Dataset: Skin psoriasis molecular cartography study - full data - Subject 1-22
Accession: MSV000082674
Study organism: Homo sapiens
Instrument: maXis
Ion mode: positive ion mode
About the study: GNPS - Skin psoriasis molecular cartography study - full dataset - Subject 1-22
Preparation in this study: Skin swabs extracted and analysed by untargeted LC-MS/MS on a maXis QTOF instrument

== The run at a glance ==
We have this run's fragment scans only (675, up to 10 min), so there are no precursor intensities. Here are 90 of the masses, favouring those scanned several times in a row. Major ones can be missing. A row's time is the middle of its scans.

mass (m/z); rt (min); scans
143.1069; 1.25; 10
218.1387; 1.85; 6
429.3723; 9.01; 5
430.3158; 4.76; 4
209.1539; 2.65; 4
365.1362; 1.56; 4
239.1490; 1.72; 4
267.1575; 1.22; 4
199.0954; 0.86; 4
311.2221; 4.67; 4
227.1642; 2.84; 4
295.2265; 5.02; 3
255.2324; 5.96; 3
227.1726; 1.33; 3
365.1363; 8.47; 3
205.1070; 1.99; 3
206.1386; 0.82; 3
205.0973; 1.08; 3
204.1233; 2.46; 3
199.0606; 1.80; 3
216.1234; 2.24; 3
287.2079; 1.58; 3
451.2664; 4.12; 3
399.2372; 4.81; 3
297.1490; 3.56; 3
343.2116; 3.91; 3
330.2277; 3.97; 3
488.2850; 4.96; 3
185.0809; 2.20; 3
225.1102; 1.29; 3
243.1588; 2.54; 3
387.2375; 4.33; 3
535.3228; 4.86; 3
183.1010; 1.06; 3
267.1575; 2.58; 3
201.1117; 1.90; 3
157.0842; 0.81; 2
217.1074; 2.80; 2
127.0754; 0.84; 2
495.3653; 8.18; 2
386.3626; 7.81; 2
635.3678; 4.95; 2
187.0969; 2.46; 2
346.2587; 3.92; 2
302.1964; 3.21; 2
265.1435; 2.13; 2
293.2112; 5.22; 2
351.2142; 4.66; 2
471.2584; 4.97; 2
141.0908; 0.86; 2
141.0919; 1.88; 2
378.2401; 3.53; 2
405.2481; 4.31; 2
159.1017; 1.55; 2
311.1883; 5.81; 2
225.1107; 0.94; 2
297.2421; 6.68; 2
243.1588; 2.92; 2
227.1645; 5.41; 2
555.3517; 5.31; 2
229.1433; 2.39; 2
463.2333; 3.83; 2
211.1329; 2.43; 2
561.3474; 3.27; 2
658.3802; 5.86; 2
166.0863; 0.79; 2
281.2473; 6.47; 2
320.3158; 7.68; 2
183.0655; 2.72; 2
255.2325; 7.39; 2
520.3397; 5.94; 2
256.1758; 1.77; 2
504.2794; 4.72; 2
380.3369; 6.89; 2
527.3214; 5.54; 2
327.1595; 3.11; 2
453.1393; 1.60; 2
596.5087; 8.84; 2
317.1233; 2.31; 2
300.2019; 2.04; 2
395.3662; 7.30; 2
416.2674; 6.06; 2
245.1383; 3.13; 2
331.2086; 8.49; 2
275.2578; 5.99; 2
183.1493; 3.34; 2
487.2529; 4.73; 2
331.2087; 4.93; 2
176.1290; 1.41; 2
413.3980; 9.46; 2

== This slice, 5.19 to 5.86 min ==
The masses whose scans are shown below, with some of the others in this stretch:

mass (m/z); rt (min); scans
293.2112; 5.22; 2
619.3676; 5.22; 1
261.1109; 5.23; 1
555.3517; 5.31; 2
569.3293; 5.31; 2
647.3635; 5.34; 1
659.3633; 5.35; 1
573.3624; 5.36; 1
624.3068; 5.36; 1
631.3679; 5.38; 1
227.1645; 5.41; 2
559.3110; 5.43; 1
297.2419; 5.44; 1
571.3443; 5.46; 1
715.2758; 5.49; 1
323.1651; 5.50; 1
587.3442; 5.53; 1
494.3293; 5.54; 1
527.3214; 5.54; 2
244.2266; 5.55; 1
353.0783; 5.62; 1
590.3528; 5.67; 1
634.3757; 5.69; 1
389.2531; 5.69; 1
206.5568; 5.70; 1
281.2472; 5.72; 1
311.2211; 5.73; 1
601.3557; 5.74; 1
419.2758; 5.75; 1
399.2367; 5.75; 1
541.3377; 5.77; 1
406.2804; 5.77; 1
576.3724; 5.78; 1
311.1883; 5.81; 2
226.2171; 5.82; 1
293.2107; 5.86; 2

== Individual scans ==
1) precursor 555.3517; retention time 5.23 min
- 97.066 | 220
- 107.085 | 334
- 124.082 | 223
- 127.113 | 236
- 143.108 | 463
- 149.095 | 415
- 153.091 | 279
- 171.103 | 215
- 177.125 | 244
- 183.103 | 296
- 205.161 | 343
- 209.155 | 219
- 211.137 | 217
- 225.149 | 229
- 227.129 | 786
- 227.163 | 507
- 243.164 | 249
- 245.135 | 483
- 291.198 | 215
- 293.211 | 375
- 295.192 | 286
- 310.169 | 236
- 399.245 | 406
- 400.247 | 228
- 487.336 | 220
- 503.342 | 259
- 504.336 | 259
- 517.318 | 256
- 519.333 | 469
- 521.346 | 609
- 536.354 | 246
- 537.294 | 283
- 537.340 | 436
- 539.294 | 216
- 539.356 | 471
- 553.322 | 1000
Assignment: Best ion formula, uncertain: C30H51O9+.

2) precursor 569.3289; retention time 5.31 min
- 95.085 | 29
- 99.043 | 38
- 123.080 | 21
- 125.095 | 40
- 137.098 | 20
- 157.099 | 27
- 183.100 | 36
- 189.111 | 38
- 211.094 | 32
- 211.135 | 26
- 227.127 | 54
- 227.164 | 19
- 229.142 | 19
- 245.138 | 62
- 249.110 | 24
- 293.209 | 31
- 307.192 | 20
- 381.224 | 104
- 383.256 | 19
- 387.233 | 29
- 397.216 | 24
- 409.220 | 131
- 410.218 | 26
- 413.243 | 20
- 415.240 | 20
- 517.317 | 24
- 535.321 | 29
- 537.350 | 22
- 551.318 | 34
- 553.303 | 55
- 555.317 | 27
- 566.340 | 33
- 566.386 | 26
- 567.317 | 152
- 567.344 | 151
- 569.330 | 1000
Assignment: Ion C28H50NaO10+, likely [M+Na]+ of C28H50O10; structure open. This ion alone may not settle the call. Estimated probability 0.73.
Peaks: 95.085 C7H11+ | 99.043 C3H8NaO2+ | 123.080 C8H11O+ | 125.095 C8H13O+ | 137.098 C9H13O+ | 183.100 C8H16NaO3+ | 211.094 C9H16NaO4+ | 211.135 C12H19O3+ | 227.127 C10H20NaO4+ | 227.164 C13H23O3+ | 249.110 C12H18NaO4+ | 293.209 C16H30NaO3+ | 307.192 C18H27O4+ | 381.224 C19H34NaO6+ | 383.256 C25H35O3+ | 409.220 C20H34NaO7+ | 551.318 C28H48NaO9+ (H2O lost) | 553.303 C27H46NaO10+ (CH4 lost) | 555.317 C27H48NaO10+ (CH2 lost) | 569.330 C28H50NaO10+ precursor

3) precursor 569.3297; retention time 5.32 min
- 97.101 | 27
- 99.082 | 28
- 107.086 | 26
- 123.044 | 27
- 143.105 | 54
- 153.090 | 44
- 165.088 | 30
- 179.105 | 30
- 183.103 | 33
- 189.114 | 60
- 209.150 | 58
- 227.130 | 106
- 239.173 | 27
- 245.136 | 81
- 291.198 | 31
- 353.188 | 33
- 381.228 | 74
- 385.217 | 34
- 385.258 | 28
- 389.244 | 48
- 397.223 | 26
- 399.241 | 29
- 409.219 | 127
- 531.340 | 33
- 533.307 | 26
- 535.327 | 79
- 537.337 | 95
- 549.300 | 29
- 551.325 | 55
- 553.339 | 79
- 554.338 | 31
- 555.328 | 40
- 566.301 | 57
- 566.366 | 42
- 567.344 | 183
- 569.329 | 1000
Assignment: Best ion formula, uncertain: C28H50NaO10+. This ion alone may not settle the call. Estimated probability 0.84.
Peaks: 97.101 C7H13+ | 107.086 C8H11+ | 123.044 C7H7O2+ | 153.090 C7H14NaO2+ | 165.088 C8H14NaO2+ | 179.105 C9H16NaO2+ | 183.103 C10H15O3+ | 189.114 C9H17O4+ | 227.130 C12H19O4+ | 245.136 C10H22NaO5+ | 291.198 C18H27O3+ | 399.241 C21H35O7+ | 409.219 C20H34NaO7+ | 551.325 C28H48NaO9+ (H2O lost) | 569.329 C28H50NaO10+ precursor

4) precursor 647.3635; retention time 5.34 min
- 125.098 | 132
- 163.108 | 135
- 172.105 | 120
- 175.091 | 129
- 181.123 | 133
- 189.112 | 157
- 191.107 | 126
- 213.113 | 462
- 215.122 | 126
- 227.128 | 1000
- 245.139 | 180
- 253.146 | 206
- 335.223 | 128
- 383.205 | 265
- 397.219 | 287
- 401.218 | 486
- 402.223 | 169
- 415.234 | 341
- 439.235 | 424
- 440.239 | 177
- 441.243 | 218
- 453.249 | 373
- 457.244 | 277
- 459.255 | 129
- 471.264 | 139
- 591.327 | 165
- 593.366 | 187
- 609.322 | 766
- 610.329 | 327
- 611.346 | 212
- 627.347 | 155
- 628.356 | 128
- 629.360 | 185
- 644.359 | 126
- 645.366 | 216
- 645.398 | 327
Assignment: Precursor loses 2 H2O to 611.346. Small ions: 163.108 C6H15N2O3+. No confident formula. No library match.

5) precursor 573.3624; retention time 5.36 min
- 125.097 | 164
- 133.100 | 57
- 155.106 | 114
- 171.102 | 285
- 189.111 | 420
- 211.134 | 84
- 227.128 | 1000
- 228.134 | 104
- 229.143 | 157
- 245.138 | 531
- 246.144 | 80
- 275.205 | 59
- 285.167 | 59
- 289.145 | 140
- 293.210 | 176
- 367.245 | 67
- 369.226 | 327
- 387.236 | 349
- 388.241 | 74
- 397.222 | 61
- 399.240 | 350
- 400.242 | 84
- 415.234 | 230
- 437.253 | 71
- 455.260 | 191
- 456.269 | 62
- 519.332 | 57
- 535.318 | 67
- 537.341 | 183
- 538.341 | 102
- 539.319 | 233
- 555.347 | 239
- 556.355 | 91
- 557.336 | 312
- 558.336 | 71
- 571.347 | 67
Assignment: Precursor loses 2 H2O to 537.341. Small ions: 125.097 C8H13O+. No confident formula. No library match.

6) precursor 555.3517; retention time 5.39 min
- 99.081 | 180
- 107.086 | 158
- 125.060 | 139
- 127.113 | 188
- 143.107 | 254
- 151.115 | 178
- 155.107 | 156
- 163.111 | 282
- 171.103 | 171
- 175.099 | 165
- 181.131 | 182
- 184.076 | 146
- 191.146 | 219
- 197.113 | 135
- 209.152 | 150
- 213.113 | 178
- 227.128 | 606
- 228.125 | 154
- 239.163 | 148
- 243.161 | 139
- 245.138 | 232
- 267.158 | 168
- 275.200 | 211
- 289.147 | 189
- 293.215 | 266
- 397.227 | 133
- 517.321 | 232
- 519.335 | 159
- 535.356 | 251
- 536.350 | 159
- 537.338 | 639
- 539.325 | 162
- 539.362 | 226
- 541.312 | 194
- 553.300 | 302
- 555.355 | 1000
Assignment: Best ion formula, uncertain: C30H51O9+.

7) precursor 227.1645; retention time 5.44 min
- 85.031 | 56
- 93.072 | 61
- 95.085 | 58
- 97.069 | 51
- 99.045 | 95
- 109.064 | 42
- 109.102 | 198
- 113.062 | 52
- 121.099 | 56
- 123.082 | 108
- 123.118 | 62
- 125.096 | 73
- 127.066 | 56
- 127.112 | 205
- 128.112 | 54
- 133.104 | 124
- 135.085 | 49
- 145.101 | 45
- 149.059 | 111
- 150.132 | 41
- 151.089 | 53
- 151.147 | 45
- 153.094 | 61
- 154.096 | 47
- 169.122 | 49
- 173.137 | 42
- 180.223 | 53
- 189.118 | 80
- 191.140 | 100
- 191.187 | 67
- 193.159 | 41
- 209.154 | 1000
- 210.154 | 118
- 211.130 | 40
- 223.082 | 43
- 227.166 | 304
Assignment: The ion is C13H23O3+. Estimated probability 0.99.
Peaks: 95.085 C7H11+ | 99.045 C5H7O2+ | 109.102 C8H13+ | 123.118 C9H15+ | 125.096 C8H13O+ | 127.112 C8H15O+ | 145.101 C11H13+ | 151.147 C11H19+ (C2H4O3 lost) | 169.122 C10H17O2+ (C3H6O lost) | 209.154 C13H21O2+ (H2O lost) | 227.166 C13H23O3+ precursor

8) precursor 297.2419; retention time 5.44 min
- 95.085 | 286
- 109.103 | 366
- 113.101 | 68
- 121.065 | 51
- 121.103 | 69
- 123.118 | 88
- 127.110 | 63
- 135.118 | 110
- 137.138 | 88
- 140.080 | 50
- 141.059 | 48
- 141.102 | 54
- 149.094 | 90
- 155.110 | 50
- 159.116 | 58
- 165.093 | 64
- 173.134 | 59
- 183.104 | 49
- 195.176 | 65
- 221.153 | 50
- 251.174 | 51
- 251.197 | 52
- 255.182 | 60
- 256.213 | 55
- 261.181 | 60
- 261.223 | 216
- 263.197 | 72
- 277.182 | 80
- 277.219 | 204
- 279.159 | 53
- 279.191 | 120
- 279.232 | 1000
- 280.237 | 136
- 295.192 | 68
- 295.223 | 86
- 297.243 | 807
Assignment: The ion is C18H33O3+. Estimated probability 1.00.
Peaks: 95.085 C7H11+ | 109.103 C8H13+ | 121.065 C8H9O+ | 123.118 C9H15+ | 135.118 C10H15+ | 195.176 C13H23O+ | 261.223 C18H29O+ (2 H2O lost) | 279.232 C18H31O2+ (H2O lost) | 297.243 C18H33O3+ precursor

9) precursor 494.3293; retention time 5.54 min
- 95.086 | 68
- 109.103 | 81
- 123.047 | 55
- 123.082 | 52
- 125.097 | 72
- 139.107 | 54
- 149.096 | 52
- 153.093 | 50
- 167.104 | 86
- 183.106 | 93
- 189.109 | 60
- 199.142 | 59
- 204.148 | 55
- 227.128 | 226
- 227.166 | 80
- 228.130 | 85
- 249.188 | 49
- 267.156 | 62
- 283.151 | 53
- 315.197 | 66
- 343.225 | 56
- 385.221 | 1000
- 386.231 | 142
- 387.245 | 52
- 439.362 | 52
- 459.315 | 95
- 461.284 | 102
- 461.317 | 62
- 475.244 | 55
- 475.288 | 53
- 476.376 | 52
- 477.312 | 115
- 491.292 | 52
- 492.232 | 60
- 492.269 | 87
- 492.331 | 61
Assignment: Small ions: 123.082 C8H11O+, 95.086 C7H11+. No confident formula. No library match.

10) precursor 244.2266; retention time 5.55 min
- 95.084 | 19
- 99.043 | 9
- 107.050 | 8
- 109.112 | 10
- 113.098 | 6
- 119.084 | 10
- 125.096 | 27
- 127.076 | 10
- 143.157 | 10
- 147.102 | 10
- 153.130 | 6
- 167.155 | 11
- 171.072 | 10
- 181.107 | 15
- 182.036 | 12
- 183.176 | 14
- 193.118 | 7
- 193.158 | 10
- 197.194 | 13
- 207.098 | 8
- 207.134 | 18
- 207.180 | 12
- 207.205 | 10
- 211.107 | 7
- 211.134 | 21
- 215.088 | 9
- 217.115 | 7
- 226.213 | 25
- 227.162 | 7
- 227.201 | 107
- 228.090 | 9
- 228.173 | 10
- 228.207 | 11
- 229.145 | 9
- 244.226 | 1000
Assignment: The ion is C14H30NO2+. Estimated probability 0.97.
Peaks: 113.098 C7H13O+ | 125.096 C8H13O+ | 127.076 C7H11O2+ | 183.176 C12H23O+ (C2H7NO lost) | 227.201 C14H27O2+ (NH3 lost) | 244.226 C14H30NO2+ precursor

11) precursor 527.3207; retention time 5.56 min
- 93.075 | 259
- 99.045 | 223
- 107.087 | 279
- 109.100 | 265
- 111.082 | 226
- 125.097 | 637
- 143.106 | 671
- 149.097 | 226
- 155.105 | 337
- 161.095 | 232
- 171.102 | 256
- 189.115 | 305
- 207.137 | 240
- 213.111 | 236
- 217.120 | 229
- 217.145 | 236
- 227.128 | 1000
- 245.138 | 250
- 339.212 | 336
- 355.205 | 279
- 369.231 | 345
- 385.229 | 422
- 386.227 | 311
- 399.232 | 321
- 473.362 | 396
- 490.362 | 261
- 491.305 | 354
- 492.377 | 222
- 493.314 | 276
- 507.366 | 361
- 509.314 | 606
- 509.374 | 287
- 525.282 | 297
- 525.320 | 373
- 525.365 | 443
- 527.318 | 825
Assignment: Precursor loses H2O to 509.314. Small ions: 111.082 C7H11O+, 99.045 C5H7O2+. No confident formula. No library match.

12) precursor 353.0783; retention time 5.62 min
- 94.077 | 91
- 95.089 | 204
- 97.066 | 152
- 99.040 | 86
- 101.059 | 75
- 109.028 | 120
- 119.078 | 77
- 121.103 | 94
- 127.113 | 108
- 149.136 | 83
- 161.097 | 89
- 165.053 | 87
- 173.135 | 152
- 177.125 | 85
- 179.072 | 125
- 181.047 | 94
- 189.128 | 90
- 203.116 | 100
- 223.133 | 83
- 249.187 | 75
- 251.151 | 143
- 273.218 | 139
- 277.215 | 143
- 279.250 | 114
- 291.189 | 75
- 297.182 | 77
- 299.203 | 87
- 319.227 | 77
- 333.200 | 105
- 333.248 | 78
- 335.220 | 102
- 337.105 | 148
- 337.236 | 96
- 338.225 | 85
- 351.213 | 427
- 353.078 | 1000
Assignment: Small ions: 127.113 C8H15O+, 97.066 C6H9O+. No confident formula. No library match.

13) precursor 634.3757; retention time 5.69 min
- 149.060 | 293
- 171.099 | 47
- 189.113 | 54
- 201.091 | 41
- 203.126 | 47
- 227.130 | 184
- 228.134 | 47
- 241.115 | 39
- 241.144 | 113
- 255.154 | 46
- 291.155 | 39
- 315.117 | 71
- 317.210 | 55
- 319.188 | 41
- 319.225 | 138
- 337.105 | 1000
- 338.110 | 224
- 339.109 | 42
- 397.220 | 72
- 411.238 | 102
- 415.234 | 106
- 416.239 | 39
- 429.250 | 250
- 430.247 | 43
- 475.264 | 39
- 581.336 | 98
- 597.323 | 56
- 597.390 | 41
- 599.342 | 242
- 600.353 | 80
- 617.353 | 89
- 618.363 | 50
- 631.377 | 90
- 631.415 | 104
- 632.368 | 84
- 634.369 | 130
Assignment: The ion is C31H56NO12+. Estimated probability 0.91.
Peaks: 149.060 C9H9O2+ | 189.113 C9H17O4+ | 201.091 C13H13O2+ | 227.130 C15H17NO+• | 241.144 C13H21O4+ | 315.117 C25H15+ | 317.210 C20H29O3+ | 319.225 C20H31O3+ | 397.220 C21H33O7+ | 411.238 C22H35O7+ | 415.234 C21H35O8+ | 429.250 C22H37O8+ | 430.247 C21H36NO8+ | 581.336 C31H49O10+ (2 H2O + NH3 lost) | 599.342 C31H51O11+ (H2O + NH3 lost) | 617.353 C31H53O12+ (NH3 lost)

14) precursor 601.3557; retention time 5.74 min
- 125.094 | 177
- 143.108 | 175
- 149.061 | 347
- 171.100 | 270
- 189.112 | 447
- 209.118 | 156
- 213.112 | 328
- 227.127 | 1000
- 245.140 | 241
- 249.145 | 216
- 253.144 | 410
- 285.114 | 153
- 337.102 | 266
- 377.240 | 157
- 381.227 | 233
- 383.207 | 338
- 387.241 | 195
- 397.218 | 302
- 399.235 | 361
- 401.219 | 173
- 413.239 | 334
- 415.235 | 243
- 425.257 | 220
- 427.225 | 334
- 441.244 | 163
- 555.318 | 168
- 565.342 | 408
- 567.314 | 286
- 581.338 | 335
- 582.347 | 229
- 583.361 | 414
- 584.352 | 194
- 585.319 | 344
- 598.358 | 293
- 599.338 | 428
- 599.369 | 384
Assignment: Precursor loses C2H6O to 555.318. No confident formula. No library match.

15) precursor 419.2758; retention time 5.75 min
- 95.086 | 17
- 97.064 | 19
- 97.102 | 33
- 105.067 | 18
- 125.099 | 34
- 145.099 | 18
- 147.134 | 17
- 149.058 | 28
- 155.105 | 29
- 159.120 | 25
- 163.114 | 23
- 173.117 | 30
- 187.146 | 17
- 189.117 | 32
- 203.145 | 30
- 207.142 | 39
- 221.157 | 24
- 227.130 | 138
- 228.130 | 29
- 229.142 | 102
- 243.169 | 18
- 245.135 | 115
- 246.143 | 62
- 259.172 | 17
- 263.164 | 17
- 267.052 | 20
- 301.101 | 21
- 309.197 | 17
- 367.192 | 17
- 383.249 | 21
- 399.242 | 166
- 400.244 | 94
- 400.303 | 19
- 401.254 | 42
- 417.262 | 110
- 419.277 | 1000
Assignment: Small ions: 97.102 C7H13+, 95.086 C7H11+. No confident formula. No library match.

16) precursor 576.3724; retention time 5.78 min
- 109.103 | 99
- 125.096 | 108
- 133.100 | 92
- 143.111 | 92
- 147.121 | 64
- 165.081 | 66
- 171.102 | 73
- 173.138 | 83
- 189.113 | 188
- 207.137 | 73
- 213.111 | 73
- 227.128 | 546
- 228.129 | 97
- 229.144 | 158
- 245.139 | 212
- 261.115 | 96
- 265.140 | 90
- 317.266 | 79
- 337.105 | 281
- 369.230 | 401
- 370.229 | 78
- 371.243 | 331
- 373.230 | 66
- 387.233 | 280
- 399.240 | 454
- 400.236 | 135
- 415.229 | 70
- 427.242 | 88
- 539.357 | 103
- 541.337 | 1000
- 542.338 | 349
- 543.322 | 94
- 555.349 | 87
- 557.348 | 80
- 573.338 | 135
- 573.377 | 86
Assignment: Precursor loses H2O + NH3 to 541.337. No confident formula. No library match.

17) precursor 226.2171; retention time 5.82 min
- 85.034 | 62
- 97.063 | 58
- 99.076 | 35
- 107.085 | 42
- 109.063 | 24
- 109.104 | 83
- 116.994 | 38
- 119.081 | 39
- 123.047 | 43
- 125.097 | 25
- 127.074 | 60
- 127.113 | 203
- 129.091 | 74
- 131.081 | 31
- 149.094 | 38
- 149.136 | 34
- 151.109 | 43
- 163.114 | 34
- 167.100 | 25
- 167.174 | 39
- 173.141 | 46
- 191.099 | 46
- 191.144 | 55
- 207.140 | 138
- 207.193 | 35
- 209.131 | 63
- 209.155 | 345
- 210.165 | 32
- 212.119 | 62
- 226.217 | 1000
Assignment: Small ions: 127.113 C8H15O+, 125.097 C8H13O+. No confident formula. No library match.

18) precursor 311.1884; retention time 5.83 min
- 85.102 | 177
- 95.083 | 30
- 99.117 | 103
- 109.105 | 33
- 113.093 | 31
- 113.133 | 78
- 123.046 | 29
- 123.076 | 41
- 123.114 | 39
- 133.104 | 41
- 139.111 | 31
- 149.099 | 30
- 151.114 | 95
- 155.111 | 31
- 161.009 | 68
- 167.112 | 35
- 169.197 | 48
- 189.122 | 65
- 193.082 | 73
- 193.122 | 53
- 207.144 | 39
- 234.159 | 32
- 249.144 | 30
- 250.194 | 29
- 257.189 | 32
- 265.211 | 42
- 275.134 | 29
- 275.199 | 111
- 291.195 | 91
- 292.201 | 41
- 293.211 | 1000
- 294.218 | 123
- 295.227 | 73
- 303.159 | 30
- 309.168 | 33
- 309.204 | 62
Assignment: Small ions: 113.133 C8H17+, 99.117 C7H15+, 85.102 C6H13+. No confident formula. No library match.

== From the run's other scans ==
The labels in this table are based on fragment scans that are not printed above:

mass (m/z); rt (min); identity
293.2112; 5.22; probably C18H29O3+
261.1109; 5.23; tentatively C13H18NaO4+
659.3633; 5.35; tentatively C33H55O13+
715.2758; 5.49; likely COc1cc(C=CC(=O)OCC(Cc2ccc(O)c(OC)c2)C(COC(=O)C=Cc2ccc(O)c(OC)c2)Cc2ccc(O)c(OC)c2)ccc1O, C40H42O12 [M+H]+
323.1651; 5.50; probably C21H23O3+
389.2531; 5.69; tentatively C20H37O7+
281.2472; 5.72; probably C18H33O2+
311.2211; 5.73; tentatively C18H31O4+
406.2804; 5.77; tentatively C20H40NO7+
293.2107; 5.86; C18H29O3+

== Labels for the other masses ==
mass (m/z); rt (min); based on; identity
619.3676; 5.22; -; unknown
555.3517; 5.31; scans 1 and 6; tentatively C30H51O9+
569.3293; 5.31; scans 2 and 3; probably C28H50O10 [M+Na]+
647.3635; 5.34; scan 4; unknown
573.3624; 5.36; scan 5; unknown
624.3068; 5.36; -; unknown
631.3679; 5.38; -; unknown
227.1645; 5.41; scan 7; C13H23O3+
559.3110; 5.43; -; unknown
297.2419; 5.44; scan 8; C18H33O3+
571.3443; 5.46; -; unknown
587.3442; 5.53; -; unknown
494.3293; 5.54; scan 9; unknown
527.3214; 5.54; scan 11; unknown
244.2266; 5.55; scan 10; C14H30NO2+
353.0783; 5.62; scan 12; unknown
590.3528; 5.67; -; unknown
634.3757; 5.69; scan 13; C31H56NO12+
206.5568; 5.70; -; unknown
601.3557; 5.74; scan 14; unknown
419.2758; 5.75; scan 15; unknown
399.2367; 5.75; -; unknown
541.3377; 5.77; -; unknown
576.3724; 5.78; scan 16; unknown
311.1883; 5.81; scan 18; unknown
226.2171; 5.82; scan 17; unknown